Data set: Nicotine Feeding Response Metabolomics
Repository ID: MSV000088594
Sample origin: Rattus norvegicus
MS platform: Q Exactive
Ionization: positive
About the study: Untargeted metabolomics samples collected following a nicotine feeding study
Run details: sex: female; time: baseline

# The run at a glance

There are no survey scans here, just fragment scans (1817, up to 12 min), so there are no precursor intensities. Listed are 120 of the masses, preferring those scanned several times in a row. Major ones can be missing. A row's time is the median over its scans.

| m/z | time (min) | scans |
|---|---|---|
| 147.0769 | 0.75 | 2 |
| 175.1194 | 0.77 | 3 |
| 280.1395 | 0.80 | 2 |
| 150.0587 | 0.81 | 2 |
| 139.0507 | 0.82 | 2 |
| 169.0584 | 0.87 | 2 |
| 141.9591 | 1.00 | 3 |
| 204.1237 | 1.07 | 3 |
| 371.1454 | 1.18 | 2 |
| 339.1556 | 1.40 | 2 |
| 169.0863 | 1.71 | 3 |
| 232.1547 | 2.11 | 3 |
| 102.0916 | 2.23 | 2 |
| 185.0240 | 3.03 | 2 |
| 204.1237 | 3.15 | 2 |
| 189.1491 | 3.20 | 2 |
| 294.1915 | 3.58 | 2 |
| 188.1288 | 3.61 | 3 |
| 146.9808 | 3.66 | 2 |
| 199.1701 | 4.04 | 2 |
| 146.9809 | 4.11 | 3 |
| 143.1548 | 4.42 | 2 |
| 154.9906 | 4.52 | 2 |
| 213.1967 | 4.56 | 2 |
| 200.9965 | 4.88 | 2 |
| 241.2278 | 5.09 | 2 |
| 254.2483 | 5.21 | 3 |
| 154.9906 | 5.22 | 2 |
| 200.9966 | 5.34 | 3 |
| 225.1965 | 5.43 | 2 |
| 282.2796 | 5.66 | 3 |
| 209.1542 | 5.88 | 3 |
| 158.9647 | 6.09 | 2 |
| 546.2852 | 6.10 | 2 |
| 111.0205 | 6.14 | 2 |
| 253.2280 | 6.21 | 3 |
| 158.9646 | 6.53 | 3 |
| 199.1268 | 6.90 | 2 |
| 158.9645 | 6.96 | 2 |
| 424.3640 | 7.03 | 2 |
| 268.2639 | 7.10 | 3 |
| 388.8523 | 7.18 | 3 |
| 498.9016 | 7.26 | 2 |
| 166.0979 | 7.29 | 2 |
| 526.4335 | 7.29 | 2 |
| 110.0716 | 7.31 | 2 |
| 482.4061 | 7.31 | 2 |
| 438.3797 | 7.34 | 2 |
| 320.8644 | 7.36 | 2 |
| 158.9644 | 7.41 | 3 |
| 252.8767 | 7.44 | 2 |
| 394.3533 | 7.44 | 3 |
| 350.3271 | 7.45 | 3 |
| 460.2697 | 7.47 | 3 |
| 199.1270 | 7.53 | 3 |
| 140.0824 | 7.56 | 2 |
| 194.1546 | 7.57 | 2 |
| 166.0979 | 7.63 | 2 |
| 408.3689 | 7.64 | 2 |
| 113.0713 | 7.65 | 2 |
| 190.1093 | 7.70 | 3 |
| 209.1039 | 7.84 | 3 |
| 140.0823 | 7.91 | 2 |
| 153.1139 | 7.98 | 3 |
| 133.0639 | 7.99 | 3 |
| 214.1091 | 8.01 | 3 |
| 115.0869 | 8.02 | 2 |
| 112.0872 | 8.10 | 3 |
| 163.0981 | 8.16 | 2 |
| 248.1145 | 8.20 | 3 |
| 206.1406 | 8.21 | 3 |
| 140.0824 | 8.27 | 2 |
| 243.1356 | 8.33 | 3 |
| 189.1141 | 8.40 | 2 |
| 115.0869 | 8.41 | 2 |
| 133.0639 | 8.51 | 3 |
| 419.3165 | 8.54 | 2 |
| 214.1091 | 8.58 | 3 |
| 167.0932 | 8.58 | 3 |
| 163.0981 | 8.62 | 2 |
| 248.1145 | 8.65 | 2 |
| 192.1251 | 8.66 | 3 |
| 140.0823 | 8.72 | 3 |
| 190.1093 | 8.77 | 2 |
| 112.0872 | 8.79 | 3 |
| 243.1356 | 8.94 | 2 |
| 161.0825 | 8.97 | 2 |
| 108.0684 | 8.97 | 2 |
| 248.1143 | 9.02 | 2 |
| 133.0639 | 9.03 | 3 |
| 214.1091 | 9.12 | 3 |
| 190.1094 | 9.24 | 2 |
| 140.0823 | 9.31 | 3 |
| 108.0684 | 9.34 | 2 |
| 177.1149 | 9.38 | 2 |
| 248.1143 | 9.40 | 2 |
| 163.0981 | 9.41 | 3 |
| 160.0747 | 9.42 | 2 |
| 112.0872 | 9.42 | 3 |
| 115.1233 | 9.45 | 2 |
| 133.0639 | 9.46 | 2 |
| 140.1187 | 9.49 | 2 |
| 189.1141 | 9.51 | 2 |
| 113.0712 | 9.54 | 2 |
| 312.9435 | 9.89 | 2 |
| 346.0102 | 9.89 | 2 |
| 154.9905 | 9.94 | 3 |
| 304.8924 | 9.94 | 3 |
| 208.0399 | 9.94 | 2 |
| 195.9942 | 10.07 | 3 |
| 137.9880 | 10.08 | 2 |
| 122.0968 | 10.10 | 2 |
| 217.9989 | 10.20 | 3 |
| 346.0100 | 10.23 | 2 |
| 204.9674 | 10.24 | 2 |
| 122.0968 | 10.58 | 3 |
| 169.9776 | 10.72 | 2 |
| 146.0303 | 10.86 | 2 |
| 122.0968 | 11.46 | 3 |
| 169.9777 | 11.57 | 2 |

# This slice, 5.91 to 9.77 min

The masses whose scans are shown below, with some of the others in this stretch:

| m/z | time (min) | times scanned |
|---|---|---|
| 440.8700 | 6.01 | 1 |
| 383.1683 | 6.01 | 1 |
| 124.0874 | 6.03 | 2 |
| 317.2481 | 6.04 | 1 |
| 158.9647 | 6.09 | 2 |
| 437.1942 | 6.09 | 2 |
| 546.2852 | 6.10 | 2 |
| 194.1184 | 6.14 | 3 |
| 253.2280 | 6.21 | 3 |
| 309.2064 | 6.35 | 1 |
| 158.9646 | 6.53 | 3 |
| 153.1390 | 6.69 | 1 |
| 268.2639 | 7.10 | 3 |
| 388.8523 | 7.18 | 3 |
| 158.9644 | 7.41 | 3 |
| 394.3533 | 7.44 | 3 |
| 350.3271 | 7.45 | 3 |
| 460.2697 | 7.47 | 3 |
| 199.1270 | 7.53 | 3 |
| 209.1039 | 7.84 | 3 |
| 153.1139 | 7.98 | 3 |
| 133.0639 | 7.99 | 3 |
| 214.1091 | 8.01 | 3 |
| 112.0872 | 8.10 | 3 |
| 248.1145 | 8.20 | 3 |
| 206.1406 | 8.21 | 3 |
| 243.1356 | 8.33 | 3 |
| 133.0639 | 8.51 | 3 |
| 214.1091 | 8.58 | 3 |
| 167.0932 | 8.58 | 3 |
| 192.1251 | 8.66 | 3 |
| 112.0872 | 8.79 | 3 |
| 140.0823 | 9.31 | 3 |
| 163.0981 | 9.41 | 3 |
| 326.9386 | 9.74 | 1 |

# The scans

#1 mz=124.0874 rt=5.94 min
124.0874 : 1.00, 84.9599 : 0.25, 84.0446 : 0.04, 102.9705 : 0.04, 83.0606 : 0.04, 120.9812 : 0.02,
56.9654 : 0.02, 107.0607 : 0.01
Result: Tentative composition C6H10N3+. Possibly formed in the source.

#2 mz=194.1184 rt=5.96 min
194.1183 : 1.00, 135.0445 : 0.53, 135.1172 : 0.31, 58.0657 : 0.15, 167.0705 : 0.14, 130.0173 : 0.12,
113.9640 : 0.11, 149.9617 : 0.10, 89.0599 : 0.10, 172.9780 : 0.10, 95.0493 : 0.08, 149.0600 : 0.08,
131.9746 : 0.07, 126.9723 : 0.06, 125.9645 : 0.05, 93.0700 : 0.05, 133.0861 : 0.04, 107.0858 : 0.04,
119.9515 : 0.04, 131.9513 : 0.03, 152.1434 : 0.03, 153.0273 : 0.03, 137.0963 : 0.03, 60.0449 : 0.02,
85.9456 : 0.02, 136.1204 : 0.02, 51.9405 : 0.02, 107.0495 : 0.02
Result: Tentative composition C11H16NO2+. Estimated probability 0.80.
Assigned peaks:
  m/z 58.0657 C3H8N+
  m/z 60.0449 C2H6NO+
  m/z 93.0700 C7H9+
  m/z 95.0493 C6H7O+
  m/z 107.0495 C7H7O+
  m/z 107.0858 C8H11+
  m/z 135.0445 C8H7O2+
  m/z 135.1172 C10H15+
  m/z 137.0963 C9H13O+
  m/z 149.0600 C9H9O2+
  m/z 194.1183 C11H16NO2+ precursor

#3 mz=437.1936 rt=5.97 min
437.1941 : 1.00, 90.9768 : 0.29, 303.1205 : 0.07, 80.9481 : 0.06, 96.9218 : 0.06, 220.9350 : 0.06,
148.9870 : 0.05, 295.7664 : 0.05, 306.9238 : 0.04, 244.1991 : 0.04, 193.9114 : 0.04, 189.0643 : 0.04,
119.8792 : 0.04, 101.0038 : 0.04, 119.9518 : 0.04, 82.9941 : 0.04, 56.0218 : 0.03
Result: Tentative composition C24H30NaO6+. This scan alone may not settle the call.

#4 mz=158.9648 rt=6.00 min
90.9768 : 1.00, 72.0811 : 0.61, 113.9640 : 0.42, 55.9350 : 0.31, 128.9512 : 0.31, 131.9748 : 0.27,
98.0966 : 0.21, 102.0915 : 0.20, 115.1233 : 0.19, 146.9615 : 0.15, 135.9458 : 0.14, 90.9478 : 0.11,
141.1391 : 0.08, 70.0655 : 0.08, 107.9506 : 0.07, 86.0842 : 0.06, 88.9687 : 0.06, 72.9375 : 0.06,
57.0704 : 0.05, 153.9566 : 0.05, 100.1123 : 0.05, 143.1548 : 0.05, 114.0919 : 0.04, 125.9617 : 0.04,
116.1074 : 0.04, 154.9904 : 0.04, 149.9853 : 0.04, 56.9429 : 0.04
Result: Likely salt cluster ion. Estimated probability 0.80.

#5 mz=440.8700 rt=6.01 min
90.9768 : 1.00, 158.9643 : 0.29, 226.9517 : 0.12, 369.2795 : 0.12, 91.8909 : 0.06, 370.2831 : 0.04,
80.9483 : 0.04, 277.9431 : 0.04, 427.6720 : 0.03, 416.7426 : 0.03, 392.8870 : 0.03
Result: Likely inorganic or metal-containing ion. Estimated probability 0.80.

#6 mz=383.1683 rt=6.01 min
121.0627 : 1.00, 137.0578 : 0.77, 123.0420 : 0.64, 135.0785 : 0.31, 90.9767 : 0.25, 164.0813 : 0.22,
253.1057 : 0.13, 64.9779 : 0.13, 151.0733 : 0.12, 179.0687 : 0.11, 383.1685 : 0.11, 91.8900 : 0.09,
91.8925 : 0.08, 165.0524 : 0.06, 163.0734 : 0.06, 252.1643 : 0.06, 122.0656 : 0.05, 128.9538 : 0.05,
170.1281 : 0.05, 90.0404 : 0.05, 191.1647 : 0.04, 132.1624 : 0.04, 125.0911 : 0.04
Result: Tentative composition C17H28NaO8+. This ion alone may not settle the call. Estimated probability 0.77.
Assigned peaks:
  m/z 121.0627 C6H10NaO+
  m/z 123.0420 C5H8NaO2+
  m/z 135.0785 C7H12NaO+
  m/z 137.0578 C6H10NaO2+
  m/z 151.0733 C7H12NaO2+
  m/z 163.0734 C8H12NaO2+
  m/z 165.0524 C7H10NaO3+
  m/z 179.0687 C8H12NaO3+
  m/z 191.1647 C10H23O3+
  m/z 253.1057 C11H18NaO5+
  m/z 383.1685 C17H28NaO8+ precursor

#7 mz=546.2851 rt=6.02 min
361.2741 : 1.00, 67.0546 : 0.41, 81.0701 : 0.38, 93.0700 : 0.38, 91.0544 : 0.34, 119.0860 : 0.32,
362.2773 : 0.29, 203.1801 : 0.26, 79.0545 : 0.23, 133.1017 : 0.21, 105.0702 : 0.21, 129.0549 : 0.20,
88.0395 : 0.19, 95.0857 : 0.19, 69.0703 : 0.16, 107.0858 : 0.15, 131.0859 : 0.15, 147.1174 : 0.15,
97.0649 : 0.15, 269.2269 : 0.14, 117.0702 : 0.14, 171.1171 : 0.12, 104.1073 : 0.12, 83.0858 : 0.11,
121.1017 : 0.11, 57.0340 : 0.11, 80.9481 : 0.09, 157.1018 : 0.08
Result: A weak lead: LPS 20:4, C26H44NO9P, [M+H]+. Estimated probability 0.53.
Assigned peaks:
  m/z 57.0340 C3H5O+
  m/z 67.0546 C5H7+
  m/z 69.0703 C5H9+
  m/z 79.0545 C6H7+
  m/z 81.0701 C6H9+
  m/z 83.0858 C6H11+
  m/z 88.0395 C3H6NO2+
  m/z 91.0544 C7H7+
  m/z 93.0700 C7H9+
  m/z 95.0857 C7H11+
  m/z 97.0649 C6H9O+
  m/z 104.1073 C5H14NO+
  m/z 105.0702 C8H9+
  m/z 107.0858 C8H11+
  m/z 117.0702 C9H9+
  m/z 119.0860 C9H11+
  m/z 121.1017 C9H13+
  m/z 129.0549 C6H9O3+
  m/z 131.0859 C10H11+
  m/z 133.1017 C10H13+
  m/z 147.1174 C11H15+
  m/z 157.1018 C12H13+
  m/z 171.1171 C13H15+
  m/z 203.1801 C15H23+
  m/z 269.2269 C20H29+
  m/z 361.2741 C23H37O3+

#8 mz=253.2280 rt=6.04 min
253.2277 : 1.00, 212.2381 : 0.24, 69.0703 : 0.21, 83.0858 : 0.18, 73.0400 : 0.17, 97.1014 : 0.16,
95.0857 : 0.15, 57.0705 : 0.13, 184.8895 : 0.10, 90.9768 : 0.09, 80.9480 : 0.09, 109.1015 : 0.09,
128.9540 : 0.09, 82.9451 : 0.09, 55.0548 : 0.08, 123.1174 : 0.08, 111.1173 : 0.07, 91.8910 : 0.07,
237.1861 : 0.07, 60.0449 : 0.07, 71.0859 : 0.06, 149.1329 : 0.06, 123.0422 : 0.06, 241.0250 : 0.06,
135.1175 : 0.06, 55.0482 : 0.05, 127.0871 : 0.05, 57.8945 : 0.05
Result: Tentative composition C15H29N2O+. This scan alone may not settle the call. Estimated probability 0.78.
Assigned peaks:
  m/z 55.0548 C4H7+
  m/z 57.0705 C4H9+
  m/z 60.0449 C2H6NO+
  m/z 69.0703 C5H9+
  m/z 71.0859 C5H11+
  m/z 73.0400 C2H5N2O+
  m/z 83.0858 C6H11+
  m/z 95.0857 C7H11+
  m/z 97.1014 C7H13+
  m/z 109.1015 C8H13+
  m/z 111.1173 C8H15+
  m/z 123.1174 C9H15+
  m/z 127.0871 C6H11N2O+
  m/z 135.1175 C10H15+
  m/z 149.1329 C11H17+
  m/z 253.2277 C15H29N2O+ precursor

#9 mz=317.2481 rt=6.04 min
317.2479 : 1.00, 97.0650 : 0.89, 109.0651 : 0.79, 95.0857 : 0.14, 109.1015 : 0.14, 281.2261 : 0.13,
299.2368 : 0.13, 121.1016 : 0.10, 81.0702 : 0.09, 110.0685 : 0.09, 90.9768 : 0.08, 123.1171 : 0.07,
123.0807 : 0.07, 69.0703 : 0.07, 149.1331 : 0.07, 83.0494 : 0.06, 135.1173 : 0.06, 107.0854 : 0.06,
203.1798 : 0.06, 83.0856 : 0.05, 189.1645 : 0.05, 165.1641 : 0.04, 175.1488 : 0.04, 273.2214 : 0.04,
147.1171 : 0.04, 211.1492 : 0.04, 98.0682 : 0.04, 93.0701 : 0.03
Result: Tentatively 20-hydroxypregn-4-en-3-one, CC(O)C1CCC2C3CCC4=CC(=O)CCC4(C)C3CCC12C (C21H32O2, [M+H]+). Estimated probability 0.55.
Assigned peaks:
  m/z 69.0703 C5H9+
  m/z 81.0702 C6H9+
  m/z 83.0494 C5H7O+
  m/z 83.0856 C6H11+
  m/z 95.0857 C7H11+
  m/z 97.0650 C6H9O+
  m/z 107.0854 C8H11+
  m/z 109.0651 C7H9O+
  m/z 109.1015 C8H13+
  m/z 121.1016 C9H13+
  m/z 123.0807 C8H11O+
  m/z 123.1171 C9H15+
  m/z 135.1173 C10H15+
  m/z 147.1171 C11H15+
  m/z 149.1331 C11H17+
  m/z 165.1641 C12H21+
  m/z 175.1488 C13H19+
  m/z 189.1645 C14H21+
  m/z 203.1798 C15H23+
  m/z 273.2214 C19H29O+
  m/z 281.2261 C21H29+
  m/z 299.2368 C21H31O+
  m/z 317.2479 C21H33O2+ precursor
Candidates for C21H32O2 [M+H]+, with the chance of each:
  0.55 20-hydroxypregn-4-en-3-one, CC(O)C1CCC2C3CCC4=CC(=O)CCC4(C)C3CCC12C
  0.07 Calusterone, CC1CC2=CC(=O)CCC2(C)C2CCC3(C)C(CCC3(C)O)C12
  0.04 CC1CC2=CC(=O)CCC2(C)C2CCC3(C)C(O)CCC3C12C
  0.34 none of these

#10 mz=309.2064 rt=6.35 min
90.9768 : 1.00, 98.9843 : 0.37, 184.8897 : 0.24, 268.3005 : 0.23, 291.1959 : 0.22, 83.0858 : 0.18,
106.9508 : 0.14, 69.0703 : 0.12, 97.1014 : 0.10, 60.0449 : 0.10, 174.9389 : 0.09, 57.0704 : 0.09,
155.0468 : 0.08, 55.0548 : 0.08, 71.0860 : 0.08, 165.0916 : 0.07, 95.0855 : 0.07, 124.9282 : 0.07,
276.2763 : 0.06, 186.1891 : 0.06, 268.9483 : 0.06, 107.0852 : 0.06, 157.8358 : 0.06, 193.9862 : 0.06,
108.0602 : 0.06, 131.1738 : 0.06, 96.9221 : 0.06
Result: Ion C18H29O4+, likely [M+H]+ of C18H28O4; structure open. Much of the strong signal is not assigned to this ion.

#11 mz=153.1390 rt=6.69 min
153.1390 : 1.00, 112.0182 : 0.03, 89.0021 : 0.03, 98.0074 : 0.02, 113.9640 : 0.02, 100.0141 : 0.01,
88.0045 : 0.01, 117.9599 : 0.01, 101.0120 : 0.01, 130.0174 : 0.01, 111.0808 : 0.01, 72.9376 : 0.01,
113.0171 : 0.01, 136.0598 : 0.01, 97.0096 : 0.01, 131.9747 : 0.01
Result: Tentative composition C9H17N2+. This ion alone may not settle the call.

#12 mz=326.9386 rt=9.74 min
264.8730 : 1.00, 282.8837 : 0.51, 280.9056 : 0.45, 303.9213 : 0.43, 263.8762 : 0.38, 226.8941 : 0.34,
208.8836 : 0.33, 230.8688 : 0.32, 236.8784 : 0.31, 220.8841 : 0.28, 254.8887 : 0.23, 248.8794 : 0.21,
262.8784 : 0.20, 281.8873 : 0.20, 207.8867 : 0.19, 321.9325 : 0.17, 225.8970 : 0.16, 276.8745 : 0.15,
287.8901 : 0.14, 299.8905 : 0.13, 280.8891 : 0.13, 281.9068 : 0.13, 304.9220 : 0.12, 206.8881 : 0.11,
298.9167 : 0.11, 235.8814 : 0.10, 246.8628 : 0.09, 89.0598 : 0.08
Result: Likely inorganic or metal-containing ion. Estimated probability 0.80.

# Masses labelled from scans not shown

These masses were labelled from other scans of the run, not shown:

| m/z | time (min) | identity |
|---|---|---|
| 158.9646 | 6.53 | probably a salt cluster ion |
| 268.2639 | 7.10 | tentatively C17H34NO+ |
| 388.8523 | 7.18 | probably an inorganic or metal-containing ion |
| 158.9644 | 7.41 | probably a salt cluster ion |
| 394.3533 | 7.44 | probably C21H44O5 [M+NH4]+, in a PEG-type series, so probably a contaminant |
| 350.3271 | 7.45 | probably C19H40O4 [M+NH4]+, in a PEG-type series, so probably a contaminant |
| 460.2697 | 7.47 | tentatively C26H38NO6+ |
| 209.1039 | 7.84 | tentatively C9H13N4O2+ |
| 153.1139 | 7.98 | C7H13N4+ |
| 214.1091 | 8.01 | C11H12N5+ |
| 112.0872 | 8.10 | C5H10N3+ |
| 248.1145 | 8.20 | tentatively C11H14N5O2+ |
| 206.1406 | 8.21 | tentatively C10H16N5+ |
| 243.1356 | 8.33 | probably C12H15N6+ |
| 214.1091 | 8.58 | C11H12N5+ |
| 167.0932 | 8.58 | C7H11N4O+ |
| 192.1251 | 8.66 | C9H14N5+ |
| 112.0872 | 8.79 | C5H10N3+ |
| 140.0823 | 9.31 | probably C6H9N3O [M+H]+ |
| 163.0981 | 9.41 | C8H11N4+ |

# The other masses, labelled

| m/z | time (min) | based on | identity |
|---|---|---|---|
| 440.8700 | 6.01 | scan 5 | probably an inorganic or metal-containing ion |
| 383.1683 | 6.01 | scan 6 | tentatively C17H28NaO8+ |
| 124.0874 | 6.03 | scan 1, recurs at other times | tentatively C6H10N3+ (perhaps background, or a peak's tail) |
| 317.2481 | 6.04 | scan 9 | tentatively 20-hydroxypregn-4-en-3-one, C21H32O2 [M+H]+ |
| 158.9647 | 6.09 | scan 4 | probably a salt cluster ion |
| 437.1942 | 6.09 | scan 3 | tentatively C24H30NaO6+ |
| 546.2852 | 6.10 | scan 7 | tentatively LPS 20:4, C26H44NO9P [M+H]+ |
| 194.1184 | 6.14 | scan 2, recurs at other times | tentatively C11H16NO2+ (perhaps background, or a peak's tail) |
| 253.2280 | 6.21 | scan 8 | tentatively C15H29N2O+ |
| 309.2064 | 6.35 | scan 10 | probably C18H28O4 [M+H]+ (the spectrum may be mixed) |
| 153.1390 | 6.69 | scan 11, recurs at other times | tentatively C9H17N2+ (perhaps background, or a peak's tail) |
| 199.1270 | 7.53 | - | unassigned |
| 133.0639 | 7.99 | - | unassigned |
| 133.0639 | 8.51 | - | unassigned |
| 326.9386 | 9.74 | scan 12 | probably an inorganic or metal-containing ion |